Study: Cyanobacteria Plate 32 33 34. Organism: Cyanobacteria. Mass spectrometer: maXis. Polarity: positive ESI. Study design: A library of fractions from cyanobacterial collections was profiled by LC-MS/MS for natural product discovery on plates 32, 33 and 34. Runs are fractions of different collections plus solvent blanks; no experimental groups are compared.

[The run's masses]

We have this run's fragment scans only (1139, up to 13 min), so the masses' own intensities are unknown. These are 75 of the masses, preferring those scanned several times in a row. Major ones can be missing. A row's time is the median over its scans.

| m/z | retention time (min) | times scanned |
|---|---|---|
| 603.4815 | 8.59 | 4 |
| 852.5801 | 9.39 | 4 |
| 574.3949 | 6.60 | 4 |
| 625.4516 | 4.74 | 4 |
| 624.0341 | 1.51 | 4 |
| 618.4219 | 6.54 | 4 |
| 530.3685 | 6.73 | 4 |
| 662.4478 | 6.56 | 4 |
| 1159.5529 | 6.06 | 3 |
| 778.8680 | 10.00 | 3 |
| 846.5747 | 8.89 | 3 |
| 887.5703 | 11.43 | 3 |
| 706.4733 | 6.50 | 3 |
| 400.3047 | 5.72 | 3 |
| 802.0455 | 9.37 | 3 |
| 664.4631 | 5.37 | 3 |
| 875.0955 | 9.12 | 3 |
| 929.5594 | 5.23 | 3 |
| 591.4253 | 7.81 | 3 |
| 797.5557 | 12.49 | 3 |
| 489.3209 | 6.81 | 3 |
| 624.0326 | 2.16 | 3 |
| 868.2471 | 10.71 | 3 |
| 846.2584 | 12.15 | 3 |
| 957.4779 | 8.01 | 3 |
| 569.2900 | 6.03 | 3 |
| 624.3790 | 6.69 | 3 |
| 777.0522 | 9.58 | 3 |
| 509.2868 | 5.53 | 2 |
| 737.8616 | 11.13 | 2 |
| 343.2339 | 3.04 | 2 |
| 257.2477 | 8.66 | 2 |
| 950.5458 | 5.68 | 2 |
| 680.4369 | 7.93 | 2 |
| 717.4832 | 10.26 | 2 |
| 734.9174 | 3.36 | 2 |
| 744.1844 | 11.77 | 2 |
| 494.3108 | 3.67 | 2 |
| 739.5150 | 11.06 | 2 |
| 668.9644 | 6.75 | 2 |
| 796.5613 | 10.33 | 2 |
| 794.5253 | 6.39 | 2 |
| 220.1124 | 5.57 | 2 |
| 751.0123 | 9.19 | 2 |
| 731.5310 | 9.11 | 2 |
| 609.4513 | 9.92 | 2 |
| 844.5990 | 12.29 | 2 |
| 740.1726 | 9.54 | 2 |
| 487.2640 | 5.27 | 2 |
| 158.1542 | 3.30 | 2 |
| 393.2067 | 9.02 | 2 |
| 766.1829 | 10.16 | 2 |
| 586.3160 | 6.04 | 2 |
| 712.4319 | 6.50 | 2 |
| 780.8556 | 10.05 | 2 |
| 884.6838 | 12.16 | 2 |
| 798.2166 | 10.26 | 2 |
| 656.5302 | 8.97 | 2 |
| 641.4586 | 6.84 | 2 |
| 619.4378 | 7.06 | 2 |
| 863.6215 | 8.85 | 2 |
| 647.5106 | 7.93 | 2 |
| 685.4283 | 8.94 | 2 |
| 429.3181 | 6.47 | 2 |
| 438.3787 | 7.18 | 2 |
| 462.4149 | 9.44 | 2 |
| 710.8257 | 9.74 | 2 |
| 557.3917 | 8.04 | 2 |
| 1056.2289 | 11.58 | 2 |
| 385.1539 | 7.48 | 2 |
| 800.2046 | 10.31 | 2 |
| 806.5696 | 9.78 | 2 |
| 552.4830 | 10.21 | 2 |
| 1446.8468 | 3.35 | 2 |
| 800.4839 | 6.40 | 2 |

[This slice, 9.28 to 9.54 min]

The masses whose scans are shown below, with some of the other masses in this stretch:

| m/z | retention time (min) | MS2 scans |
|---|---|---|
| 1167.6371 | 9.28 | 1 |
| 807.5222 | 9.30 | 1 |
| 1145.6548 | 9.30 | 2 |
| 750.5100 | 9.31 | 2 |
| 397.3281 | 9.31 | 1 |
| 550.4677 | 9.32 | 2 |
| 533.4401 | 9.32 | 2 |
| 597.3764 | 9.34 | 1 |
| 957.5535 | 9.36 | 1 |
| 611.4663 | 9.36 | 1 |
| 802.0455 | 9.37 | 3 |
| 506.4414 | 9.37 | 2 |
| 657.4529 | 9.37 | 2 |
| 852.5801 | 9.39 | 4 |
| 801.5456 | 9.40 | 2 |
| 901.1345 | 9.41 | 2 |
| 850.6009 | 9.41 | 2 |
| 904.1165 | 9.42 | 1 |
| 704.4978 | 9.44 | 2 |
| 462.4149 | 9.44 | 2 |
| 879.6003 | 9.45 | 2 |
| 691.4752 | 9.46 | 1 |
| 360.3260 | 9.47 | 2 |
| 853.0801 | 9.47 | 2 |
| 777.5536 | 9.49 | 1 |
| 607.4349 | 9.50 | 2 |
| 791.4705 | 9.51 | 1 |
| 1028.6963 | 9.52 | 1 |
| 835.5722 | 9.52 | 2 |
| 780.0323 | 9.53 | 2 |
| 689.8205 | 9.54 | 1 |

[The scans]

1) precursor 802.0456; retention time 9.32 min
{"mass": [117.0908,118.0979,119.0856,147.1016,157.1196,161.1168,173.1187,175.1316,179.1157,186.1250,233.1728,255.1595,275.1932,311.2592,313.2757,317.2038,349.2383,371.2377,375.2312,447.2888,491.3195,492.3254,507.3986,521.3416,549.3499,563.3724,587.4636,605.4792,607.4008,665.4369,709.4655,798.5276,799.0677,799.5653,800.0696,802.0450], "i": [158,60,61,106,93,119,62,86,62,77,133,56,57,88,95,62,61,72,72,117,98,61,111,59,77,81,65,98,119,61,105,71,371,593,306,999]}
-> Small ions: 119.0856 C9H11+, 118.0979 C4H12N3O+.

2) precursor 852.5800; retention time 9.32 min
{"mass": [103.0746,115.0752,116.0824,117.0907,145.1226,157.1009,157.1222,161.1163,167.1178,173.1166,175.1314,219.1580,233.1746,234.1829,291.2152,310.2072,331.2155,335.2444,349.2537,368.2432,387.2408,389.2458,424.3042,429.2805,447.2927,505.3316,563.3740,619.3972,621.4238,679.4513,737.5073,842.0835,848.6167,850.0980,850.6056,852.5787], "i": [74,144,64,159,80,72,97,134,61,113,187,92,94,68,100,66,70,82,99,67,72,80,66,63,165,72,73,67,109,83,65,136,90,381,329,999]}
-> Small ions: 157.1009 C12H13+, 145.1226 C8H17O2+.

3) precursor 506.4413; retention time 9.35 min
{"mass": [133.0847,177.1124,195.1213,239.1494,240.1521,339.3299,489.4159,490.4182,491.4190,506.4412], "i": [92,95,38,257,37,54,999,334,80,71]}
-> Tentatively CCCCCCCCC=CCCCCCCCCOCCOCCOCCOCCOCCO or a related isomer (C28H56O6, [M+NH4]+).
Fragment ions:
- 239.1494 C10H23O6+
- 489.4159 C28H57O6+ (NH3 lost)
- 506.4412 C28H60NO6+ (precursor)

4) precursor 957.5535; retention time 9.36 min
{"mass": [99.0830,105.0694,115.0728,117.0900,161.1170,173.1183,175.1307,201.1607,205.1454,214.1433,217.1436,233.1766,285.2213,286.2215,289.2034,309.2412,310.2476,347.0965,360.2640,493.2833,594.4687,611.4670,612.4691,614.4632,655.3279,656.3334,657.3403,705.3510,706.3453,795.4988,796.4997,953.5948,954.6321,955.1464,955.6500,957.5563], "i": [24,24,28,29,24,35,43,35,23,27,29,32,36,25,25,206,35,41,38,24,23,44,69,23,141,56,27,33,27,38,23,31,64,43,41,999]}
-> Losses from the precursor: C6H10O5 to 795.4988. Small ions: 105.0694 C8H9+.

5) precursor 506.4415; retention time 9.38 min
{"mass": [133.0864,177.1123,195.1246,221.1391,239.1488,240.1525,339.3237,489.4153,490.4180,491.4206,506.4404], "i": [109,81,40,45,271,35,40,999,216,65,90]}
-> Tentatively CCCCCCCCC=CCCCCCCCCOCCOCCOCCOCCOCCO or a related isomer (C28H56O6, [M+NH4]+).
Fragment ions:
- 239.1488 C10H23O6+
- 489.4153 C28H57O6+ (NH3 lost)
- 506.4404 C28H60NO6+ (precursor)

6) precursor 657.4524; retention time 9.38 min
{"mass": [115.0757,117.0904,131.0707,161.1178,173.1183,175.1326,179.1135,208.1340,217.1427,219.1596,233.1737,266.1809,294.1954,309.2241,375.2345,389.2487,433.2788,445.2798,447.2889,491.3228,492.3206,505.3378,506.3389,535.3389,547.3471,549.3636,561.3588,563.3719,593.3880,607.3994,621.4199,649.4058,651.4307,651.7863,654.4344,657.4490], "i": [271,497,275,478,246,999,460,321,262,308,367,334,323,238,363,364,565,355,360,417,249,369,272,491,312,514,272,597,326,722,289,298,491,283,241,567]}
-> Small ions: 131.0707 C6H11O3+, 115.0757 C6H11O2+.

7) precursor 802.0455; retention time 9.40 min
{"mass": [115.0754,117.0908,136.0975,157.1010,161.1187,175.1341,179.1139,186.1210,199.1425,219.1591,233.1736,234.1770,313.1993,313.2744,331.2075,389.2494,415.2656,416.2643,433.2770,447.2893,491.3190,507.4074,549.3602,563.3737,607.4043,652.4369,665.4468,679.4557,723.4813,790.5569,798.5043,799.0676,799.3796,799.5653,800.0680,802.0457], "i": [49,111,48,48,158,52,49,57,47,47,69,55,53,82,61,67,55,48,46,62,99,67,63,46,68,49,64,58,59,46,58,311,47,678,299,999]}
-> Small ions: 157.1010 C12H13+, 136.0975 C5H14NO3+.

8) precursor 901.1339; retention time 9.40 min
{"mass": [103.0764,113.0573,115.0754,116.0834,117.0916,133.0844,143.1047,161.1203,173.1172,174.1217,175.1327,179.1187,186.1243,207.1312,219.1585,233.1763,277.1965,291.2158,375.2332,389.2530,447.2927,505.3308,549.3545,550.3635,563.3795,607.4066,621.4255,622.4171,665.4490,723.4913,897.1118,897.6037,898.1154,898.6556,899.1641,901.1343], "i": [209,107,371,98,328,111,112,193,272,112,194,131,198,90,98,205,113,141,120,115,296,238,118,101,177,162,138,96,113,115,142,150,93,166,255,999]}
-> Small ions: 117.0916 C6H13O2+, 103.0764 C5H11O2+.

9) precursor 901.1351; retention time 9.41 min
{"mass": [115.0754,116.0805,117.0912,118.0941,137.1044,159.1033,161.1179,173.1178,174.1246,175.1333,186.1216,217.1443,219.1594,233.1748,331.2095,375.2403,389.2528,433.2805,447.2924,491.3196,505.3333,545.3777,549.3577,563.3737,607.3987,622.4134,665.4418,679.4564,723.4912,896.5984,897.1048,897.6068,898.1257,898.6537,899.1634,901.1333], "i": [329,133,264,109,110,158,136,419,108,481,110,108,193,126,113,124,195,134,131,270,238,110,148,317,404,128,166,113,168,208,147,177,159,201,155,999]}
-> No annotation.

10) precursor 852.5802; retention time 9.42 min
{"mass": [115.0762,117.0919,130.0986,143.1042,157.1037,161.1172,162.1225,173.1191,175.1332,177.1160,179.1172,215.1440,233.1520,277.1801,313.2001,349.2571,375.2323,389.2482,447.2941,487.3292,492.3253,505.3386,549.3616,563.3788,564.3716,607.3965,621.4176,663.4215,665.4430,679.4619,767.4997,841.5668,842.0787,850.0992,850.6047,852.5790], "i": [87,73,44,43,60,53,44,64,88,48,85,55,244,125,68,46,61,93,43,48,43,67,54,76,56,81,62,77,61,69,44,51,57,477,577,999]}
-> Small ions: 117.0919 C6H13O2+, 115.0762 C6H11O2+.

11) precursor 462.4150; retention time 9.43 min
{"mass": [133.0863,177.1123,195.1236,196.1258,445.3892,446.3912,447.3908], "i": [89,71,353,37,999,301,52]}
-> Tentatively 2-[2-[2-(2-octadec-9-enoxyethoxy)ethoxy]ethoxy]ethanol, CCCCCCCCC=CCCCCCCCCOCCOCCOCCOCCO or a related isomer (C26H52O5, [M+NH4]+).
Fragment ions:
- 195.1236 C8H19O5+
- 445.3892 C26H53O5+ (NH3 lost)

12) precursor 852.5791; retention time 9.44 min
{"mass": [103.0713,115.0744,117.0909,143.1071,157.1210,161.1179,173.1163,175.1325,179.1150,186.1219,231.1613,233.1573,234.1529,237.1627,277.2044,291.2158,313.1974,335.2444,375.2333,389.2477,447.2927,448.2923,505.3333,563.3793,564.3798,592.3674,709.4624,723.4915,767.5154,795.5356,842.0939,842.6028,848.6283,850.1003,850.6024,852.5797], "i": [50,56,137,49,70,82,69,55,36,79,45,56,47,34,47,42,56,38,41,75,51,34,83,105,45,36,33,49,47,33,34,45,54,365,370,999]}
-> Small ions: 143.1071 C8H15O2+.

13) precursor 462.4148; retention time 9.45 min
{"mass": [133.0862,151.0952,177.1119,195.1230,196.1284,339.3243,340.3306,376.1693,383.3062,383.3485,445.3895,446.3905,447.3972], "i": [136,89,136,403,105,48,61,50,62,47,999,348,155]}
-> Tentatively 2-[2-[2-(2-octadec-9-enoxyethoxy)ethoxy]ethoxy]ethanol, CCCCCCCCC=CCCCCCCCCOCCOCCOCCOCCO or a related isomer (C26H52O5, [M+NH4]+). A better scan would help confirm this.
Fragment ions:
- 195.1230 C8H19O5+
- 445.3895 C26H53O5+ (NH3 lost)

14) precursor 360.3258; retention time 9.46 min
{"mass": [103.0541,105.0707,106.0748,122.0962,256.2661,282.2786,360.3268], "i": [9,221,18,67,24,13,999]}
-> [M+H]+ of C24H41NO; probably C16 0 N-Acyl 2-phenylethylamine, CCCCCCCCCCCCCCCC(=O)NCCc1ccccc1 or a near isomer. Class: Fatty Acyls.
Fragment ions:
- 103.0541 C8H7+
- 105.0707 C8H9+
- 122.0962 C8H12N+
- 282.2786 C18H36NO+ (C6H6 lost)
- 360.3268 C24H42NO+ (precursor)

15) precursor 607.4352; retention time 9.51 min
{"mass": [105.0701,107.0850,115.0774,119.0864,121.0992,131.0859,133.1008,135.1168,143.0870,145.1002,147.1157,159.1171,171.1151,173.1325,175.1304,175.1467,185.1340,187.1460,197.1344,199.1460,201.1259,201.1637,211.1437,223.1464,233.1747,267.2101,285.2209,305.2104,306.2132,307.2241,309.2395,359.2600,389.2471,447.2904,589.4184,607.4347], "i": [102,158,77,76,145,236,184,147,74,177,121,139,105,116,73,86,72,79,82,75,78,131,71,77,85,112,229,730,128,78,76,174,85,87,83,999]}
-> Likely formula C39H58O5 ([M+H]+, ion C39H59O5+). Class: Glycerolipids.
Fragment ions:
- 105.0701 C8H9+
- 107.0850 C8H11+
- 119.0864 C9H11+
- 131.0859 C10H11+
- 133.1008 C10H13+
- 135.1168 C10H15+
- 145.1002 C11H13+
- 147.1157 C11H15+
- 159.1171 C12H15+
- 201.1259 C14H17O+
- 201.1637 C15H21+
- 233.1747 C12H25O4+
- 267.2101 C20H27+
- 285.2209 C20H29O+
- 305.2104 C19H29O3+
- 359.2600 C23H35O3+
- 389.2471 C27H33O2+
- 447.2904 C30H39O3+ (C9H20O2 lost)
- 607.4347 C39H59O5+ (precursor)

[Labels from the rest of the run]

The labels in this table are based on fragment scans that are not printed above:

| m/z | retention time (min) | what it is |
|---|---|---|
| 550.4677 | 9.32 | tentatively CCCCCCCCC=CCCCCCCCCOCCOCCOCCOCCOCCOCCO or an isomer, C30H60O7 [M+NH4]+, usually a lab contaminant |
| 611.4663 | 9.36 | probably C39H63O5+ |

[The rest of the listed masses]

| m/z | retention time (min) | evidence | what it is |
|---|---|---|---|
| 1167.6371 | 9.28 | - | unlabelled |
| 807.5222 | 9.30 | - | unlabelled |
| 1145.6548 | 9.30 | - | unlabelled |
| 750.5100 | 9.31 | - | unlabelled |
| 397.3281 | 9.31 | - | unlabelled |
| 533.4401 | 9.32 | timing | probably [M+H]+ of the molecule that gives 550.4677 (tentatively CCCCCCCCC=CCCCCCCCCOCCOCCOCCOCCOCCOCCO or an isomer), usually a lab contaminant |
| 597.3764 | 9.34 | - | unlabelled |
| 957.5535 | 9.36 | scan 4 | unlabelled |
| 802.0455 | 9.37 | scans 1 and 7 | unlabelled |
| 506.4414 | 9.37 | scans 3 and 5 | tentatively CCCCCCCCC=CCCCCCCCCOCCOCCOCCOCCOCCO or an isomer, C28H56O6 [M+NH4]+, usually a lab contaminant |
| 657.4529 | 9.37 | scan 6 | unlabelled |
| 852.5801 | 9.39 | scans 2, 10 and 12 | unlabelled |
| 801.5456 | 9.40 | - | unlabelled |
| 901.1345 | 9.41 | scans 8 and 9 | unlabelled |
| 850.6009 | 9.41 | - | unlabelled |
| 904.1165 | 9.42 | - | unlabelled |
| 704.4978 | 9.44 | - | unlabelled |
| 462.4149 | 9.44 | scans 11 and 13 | tentatively 2-[2-[2-(2-octadec-9-enoxyethoxy)ethoxy]ethoxy]ethanol or an isomer, C26H52O5 [M+NH4]+, usually a lab contaminant |
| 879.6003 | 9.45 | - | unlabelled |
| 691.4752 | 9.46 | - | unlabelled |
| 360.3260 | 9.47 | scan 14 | likely C16 0 N-Acyl 2-phenylethylamine or an isomer, C24H41NO [M+H]+ |
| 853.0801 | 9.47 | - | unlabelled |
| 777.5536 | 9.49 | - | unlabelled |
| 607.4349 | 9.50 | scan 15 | probably C39H58O5 [M+H]+ |
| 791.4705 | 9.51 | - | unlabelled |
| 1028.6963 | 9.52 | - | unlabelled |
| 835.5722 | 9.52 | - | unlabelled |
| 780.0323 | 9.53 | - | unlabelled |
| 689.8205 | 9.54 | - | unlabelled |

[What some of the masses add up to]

- At 9.32 min, 2 masses probably come from one molecule, tentatively CCCCCCCCC=CCCCCCCCCOCCOCCOCCOCCOCCOCCO or an isomer (C30H60O7), usually a lab contaminant: 550.4677 [M+NH4]+ and 533.4401 [M+H]+.